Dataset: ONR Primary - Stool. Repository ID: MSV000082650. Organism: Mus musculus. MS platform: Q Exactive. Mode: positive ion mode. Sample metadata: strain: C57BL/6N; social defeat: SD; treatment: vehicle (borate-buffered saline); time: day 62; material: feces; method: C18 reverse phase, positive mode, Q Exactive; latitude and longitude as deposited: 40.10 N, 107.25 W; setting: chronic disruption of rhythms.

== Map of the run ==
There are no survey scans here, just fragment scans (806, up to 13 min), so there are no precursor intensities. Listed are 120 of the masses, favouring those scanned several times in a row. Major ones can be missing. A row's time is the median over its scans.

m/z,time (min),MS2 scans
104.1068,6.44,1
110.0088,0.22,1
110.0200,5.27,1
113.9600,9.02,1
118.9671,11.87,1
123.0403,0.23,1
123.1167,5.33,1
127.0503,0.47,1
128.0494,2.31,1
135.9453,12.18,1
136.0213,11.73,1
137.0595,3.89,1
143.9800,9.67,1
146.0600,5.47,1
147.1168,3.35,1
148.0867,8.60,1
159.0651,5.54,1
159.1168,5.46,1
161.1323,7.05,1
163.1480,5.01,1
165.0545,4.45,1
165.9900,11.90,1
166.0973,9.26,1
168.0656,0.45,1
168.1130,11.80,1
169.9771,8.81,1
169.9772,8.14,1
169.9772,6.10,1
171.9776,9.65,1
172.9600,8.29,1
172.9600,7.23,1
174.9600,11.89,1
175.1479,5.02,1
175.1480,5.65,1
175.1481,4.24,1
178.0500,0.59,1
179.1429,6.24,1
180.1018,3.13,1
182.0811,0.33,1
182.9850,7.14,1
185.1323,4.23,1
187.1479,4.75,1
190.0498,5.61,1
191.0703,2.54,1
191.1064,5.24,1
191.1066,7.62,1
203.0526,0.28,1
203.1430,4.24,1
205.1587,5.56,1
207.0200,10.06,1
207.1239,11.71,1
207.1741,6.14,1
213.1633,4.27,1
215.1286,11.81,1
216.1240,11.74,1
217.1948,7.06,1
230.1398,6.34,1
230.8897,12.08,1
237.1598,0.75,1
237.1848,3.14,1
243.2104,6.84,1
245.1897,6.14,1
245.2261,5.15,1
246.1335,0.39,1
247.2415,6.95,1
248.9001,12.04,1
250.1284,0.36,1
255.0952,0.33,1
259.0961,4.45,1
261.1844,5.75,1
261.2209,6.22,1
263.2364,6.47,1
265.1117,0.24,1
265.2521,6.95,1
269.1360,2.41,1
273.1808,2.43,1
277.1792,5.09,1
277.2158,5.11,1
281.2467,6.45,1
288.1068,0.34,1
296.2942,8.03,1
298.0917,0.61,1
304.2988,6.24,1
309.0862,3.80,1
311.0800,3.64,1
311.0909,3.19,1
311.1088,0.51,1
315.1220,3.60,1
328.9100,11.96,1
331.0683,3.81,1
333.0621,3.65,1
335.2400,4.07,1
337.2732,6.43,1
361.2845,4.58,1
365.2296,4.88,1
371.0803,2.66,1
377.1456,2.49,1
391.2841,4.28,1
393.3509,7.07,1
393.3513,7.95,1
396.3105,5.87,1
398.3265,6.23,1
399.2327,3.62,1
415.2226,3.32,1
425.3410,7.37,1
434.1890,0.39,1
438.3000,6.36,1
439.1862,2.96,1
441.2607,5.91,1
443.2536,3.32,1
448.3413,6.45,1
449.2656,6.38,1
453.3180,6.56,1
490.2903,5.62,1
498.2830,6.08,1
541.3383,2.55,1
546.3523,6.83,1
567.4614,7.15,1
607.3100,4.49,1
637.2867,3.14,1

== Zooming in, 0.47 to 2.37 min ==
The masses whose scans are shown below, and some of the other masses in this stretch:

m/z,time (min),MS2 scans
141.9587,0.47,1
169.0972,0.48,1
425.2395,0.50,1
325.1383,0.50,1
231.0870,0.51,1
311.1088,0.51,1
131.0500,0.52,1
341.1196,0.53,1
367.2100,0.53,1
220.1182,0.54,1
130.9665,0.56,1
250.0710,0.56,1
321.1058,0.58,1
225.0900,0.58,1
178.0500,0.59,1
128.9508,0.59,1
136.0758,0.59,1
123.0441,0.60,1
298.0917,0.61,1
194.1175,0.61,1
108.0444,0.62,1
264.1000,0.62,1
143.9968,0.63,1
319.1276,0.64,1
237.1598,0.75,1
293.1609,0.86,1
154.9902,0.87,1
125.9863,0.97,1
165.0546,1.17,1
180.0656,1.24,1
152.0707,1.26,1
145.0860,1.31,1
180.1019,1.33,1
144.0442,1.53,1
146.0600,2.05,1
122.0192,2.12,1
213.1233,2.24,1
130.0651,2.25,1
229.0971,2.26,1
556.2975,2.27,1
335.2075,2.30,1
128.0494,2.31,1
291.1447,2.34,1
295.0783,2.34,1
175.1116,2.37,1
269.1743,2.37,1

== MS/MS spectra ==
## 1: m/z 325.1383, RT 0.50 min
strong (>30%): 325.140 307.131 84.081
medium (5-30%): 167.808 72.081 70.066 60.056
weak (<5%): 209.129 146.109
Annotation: Ion formula probably C15H21N2O6+. A better scan would help confirm this.
Peak assignments: m/z 325.140 precursor | m/z 209.129 C11H17N2O2+ | m/z 146.109 C11H14+• | m/z 84.081 C5H10N+ | m/z 72.081 C4H10N+ | m/z 70.066 C4H8N+

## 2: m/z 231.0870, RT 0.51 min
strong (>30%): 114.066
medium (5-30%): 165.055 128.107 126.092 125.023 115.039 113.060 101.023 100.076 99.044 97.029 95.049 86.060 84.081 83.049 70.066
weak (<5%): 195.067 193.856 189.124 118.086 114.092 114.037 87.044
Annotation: By mass alone: 126.092 C7H12NO+, 125.023 C6H5O3+, 115.039 C5H7O3+, 114.066 C4H8N3O+, 113.060 C6H9O2+, 101.023 C4H5O3+, 100.076 C5H10NO+, 99.044 C5H7O2+, 97.029 C5H5O2+, 95.049 C6H7O+, 86.060 C4H8NO+, 84.081 C5H10N+, 83.049 C5H7O+, 70.066 C4H8N+. Often a marker: 84.081 (lysine or pipecolate immonium); isomers are possible. Formula: undetermined. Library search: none.

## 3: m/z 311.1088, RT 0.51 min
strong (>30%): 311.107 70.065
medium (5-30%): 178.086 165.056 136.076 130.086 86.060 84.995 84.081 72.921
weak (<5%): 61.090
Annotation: By mass alone: 86.060 C4H8NO+, 84.081 C5H10N+, 70.065 C4H8N+. Often a marker: 84.081 (lysine or pipecolate immonium), 70.065 (proline immonium); isomers are possible. Formula: undetermined. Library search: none.

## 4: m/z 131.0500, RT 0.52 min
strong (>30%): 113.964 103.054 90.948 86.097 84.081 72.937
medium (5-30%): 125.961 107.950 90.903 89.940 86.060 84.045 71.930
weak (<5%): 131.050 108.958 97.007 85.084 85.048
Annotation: Neutral losses: CO to 103.054. By mass alone: 103.054 C8H7+, 84.081 C5H10N+. Often a marker: 84.081 (lysine or pipecolate immonium); isomers are possible. Formula: undetermined. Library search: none.

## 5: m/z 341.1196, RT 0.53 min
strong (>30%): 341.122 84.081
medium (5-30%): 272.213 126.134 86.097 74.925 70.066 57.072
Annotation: By mass alone: 86.097 C5H12N+, 84.081 C5H10N+, 70.066 C4H8N+. Often a marker: 86.097 (leucine or isoleucine immonium), 84.081 (lysine or pipecolate immonium), 70.066 (proline immonium); isomers are possible. Formula: undetermined. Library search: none.

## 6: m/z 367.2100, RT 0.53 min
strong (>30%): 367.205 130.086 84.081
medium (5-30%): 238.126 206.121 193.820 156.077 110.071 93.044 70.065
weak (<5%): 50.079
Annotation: By mass alone: 156.077 C6H10N3O2+, 130.086 C6H12NO2+, 110.071 C5H8N3+, 84.081 C5H10N+, 70.065 C4H8N+. Often a marker: 84.081 (lysine or pipecolate immonium); isomers are possible. Formula: undetermined. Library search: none.

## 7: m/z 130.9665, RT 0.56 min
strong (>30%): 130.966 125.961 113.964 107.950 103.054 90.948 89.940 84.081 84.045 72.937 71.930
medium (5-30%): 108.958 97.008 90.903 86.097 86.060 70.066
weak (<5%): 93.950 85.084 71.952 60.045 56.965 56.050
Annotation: Probably not a sample metabolite as such: iron adduct ion, FeC2H5NO2+.

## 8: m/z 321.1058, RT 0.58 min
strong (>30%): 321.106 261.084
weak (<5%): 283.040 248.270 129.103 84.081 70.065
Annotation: Ion formula probably C13H18N2NaO6+. A better scan would help confirm this.
Peak assignments: m/z 321.106 precursor | m/z 261.084 C11H14N2NaO4+ loss of C2H4O2 | m/z 129.103 C6H13N2O+ | m/z 84.081 C5H10N+ | m/z 70.065 C4H8N+

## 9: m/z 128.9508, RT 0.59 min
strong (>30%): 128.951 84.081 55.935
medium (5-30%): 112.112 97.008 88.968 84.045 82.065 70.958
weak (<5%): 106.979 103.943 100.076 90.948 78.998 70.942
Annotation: Reads as inorganic or metal-containing ion.

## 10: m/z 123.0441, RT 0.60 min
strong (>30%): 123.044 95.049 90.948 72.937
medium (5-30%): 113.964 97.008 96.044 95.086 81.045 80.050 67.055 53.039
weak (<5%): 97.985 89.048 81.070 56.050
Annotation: Likely formula C7H6O2 ([M+H]+, ion C7H7O2+).

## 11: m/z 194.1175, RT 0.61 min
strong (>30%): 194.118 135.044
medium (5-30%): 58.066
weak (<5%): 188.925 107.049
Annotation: [M]+ of C11H16NO2; best candidate, uncertain: (4-carboxyphenyl)methyl-trimethylazanium, C[N+](C)(C)Cc1ccc(C(=O)O)cc1.
Peak assignments: m/z 194.118 precursor | m/z 135.044 C8H7O2+ loss of C3H9N | m/z 107.049 C7H7O+ loss of C4H9NO | m/z 58.066 C3H8N+
Candidates for C11H16NO2 [M]+, with the chance of each: (4-carboxyphenyl)methyl-trimethylazanium, C[N+](C)(C)Cc1ccc(C(=O)O)cc1: 0.58 | (3-carboxyphenyl)methyl-trimethylazanium, C[N+](C)(C)Cc1cccc(C(=O)O)c1: 0.06 | none of these: 0.36

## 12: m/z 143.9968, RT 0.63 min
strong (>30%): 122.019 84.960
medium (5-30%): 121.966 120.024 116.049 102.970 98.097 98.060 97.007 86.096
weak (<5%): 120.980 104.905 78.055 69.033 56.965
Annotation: Reads as inorganic or metal-containing ion. A better scan would help confirm this.

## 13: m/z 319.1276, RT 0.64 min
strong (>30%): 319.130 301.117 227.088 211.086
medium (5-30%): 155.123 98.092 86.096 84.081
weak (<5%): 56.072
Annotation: Likely formula C16H18N2O5 ([M+H]+, ion C16H19N2O5+). A better scan would help confirm this.
Peak assignments: m/z 319.130 precursor | m/z 301.117 C16H17N2O4+ loss of H2O | m/z 211.086 C13H11N2O+ | m/z 86.096 C5H12N+ | m/z 84.081 C5H10N+
Candidates for C16H18N2O5 [M+H]+, with the chance of each: 1-(9H-pyrido[3,4-b]indol-1-yl)pentane-1,2,3,4,5-pentol, OCC(O)C(O)C(O)C(O)c1nccc2c1[nH]c1ccccc12 (in silico): 0.08 | OCc1cc2c([nH]c3ccccc32)c(C(O)C(O)C(O)CO)n1: 0.04 | 1-(1H-perimidin-2-yl)pentane-1,2,3,4,5-pentol, OCC(O)C(O)C(O)C(O)C1=Nc2cccc3cccc(c23)N1: 0.03 | none of these: 0.85

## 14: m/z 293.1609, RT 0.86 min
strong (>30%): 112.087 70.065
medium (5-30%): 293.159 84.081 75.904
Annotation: Ion formula probably C14H21N4O3+.
Peak assignments: m/z 293.159 precursor | m/z 112.087 C5H10N3+ | m/z 84.081 C5H10N+ | m/z 70.065 C4H8N+

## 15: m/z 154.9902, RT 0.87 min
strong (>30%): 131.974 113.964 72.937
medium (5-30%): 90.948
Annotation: Reads as inorganic or metal-containing ion.

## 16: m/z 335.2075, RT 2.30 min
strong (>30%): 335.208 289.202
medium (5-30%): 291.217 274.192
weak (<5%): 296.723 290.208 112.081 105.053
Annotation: Neutral losses: CH2O2 to 289.202. Candidate ion formulas, none certain: C17H27N4O3+, score 0.83; C16H31O7+, score 0.17. Top candidate: [M+H]+ of C17H26N4O3. Assuming C17H27N4O3+: fragment formulas: 291.217 C16H27N4O+, 289.202 C16H25N4O+, 274.192 C16H24N3O+. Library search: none.

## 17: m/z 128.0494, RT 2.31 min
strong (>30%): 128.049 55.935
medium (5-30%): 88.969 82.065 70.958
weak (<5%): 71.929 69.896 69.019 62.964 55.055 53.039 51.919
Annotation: Composition C9H6N+; not identified further. This ion alone may not settle the call.

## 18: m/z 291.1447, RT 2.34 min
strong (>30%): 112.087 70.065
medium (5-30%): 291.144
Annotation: Ion formula probably C14H19N4O3+. A better scan would help confirm this.
Peak assignments: m/z 291.144 precursor | m/z 112.087 C5H10N3+ | m/z 70.065 C4H8N+

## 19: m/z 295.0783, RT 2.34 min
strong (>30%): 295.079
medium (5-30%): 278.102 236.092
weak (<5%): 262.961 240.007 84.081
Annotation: Ion formula probably C10H19N2O4S2+. A better scan would help confirm this.

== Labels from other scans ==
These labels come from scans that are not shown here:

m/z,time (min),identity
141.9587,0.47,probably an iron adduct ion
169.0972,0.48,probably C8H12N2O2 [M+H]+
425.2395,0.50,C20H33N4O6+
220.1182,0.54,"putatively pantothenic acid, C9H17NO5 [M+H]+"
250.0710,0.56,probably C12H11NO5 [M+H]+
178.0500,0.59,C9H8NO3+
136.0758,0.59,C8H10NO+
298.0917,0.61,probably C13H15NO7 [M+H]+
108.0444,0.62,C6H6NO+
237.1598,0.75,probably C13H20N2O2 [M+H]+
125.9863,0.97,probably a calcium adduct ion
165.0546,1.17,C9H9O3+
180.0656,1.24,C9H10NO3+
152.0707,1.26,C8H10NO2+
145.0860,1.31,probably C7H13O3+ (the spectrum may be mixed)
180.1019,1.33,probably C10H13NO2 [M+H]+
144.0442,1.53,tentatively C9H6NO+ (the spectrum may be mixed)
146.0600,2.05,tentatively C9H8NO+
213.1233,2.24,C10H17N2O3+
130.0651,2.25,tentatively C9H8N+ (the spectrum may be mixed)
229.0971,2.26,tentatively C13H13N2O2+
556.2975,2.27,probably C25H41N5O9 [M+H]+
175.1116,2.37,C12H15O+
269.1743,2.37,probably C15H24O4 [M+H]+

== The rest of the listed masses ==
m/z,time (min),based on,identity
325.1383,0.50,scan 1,tentatively C15H21N2O6+
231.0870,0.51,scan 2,not assigned
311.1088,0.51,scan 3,not assigned
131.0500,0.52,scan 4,not assigned
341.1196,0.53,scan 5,not assigned
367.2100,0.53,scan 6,not assigned
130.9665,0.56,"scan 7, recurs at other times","probably an iron adduct ion (perhaps background, or a peak's tail)"
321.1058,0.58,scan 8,tentatively C13H18N2NaO6+
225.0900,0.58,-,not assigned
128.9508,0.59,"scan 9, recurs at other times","probably an inorganic or metal-containing ion (perhaps background, or a peak's tail)"
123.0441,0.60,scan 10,probably C7H6O2 [M+H]+
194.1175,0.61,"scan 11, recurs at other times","tentatively (4-carboxyphenyl)methyl-trimethylazanium, C11H16NO2 [M]+, usually a lab contaminant (perhaps background, or a peak's tail)"
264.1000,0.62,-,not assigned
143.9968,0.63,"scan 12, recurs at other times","probably an inorganic or metal-containing ion (perhaps background, or a peak's tail)"
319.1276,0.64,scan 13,probably C16H18N2O5 [M+H]+
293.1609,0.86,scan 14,tentatively C14H21N4O3+
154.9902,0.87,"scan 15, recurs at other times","probably an inorganic or metal-containing ion (perhaps background, or a peak's tail)"
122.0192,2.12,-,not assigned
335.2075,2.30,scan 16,not assigned
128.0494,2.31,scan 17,probably C9H6N+
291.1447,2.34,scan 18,tentatively C14H19N4O3+
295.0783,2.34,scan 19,tentatively C10H19N2O4S2+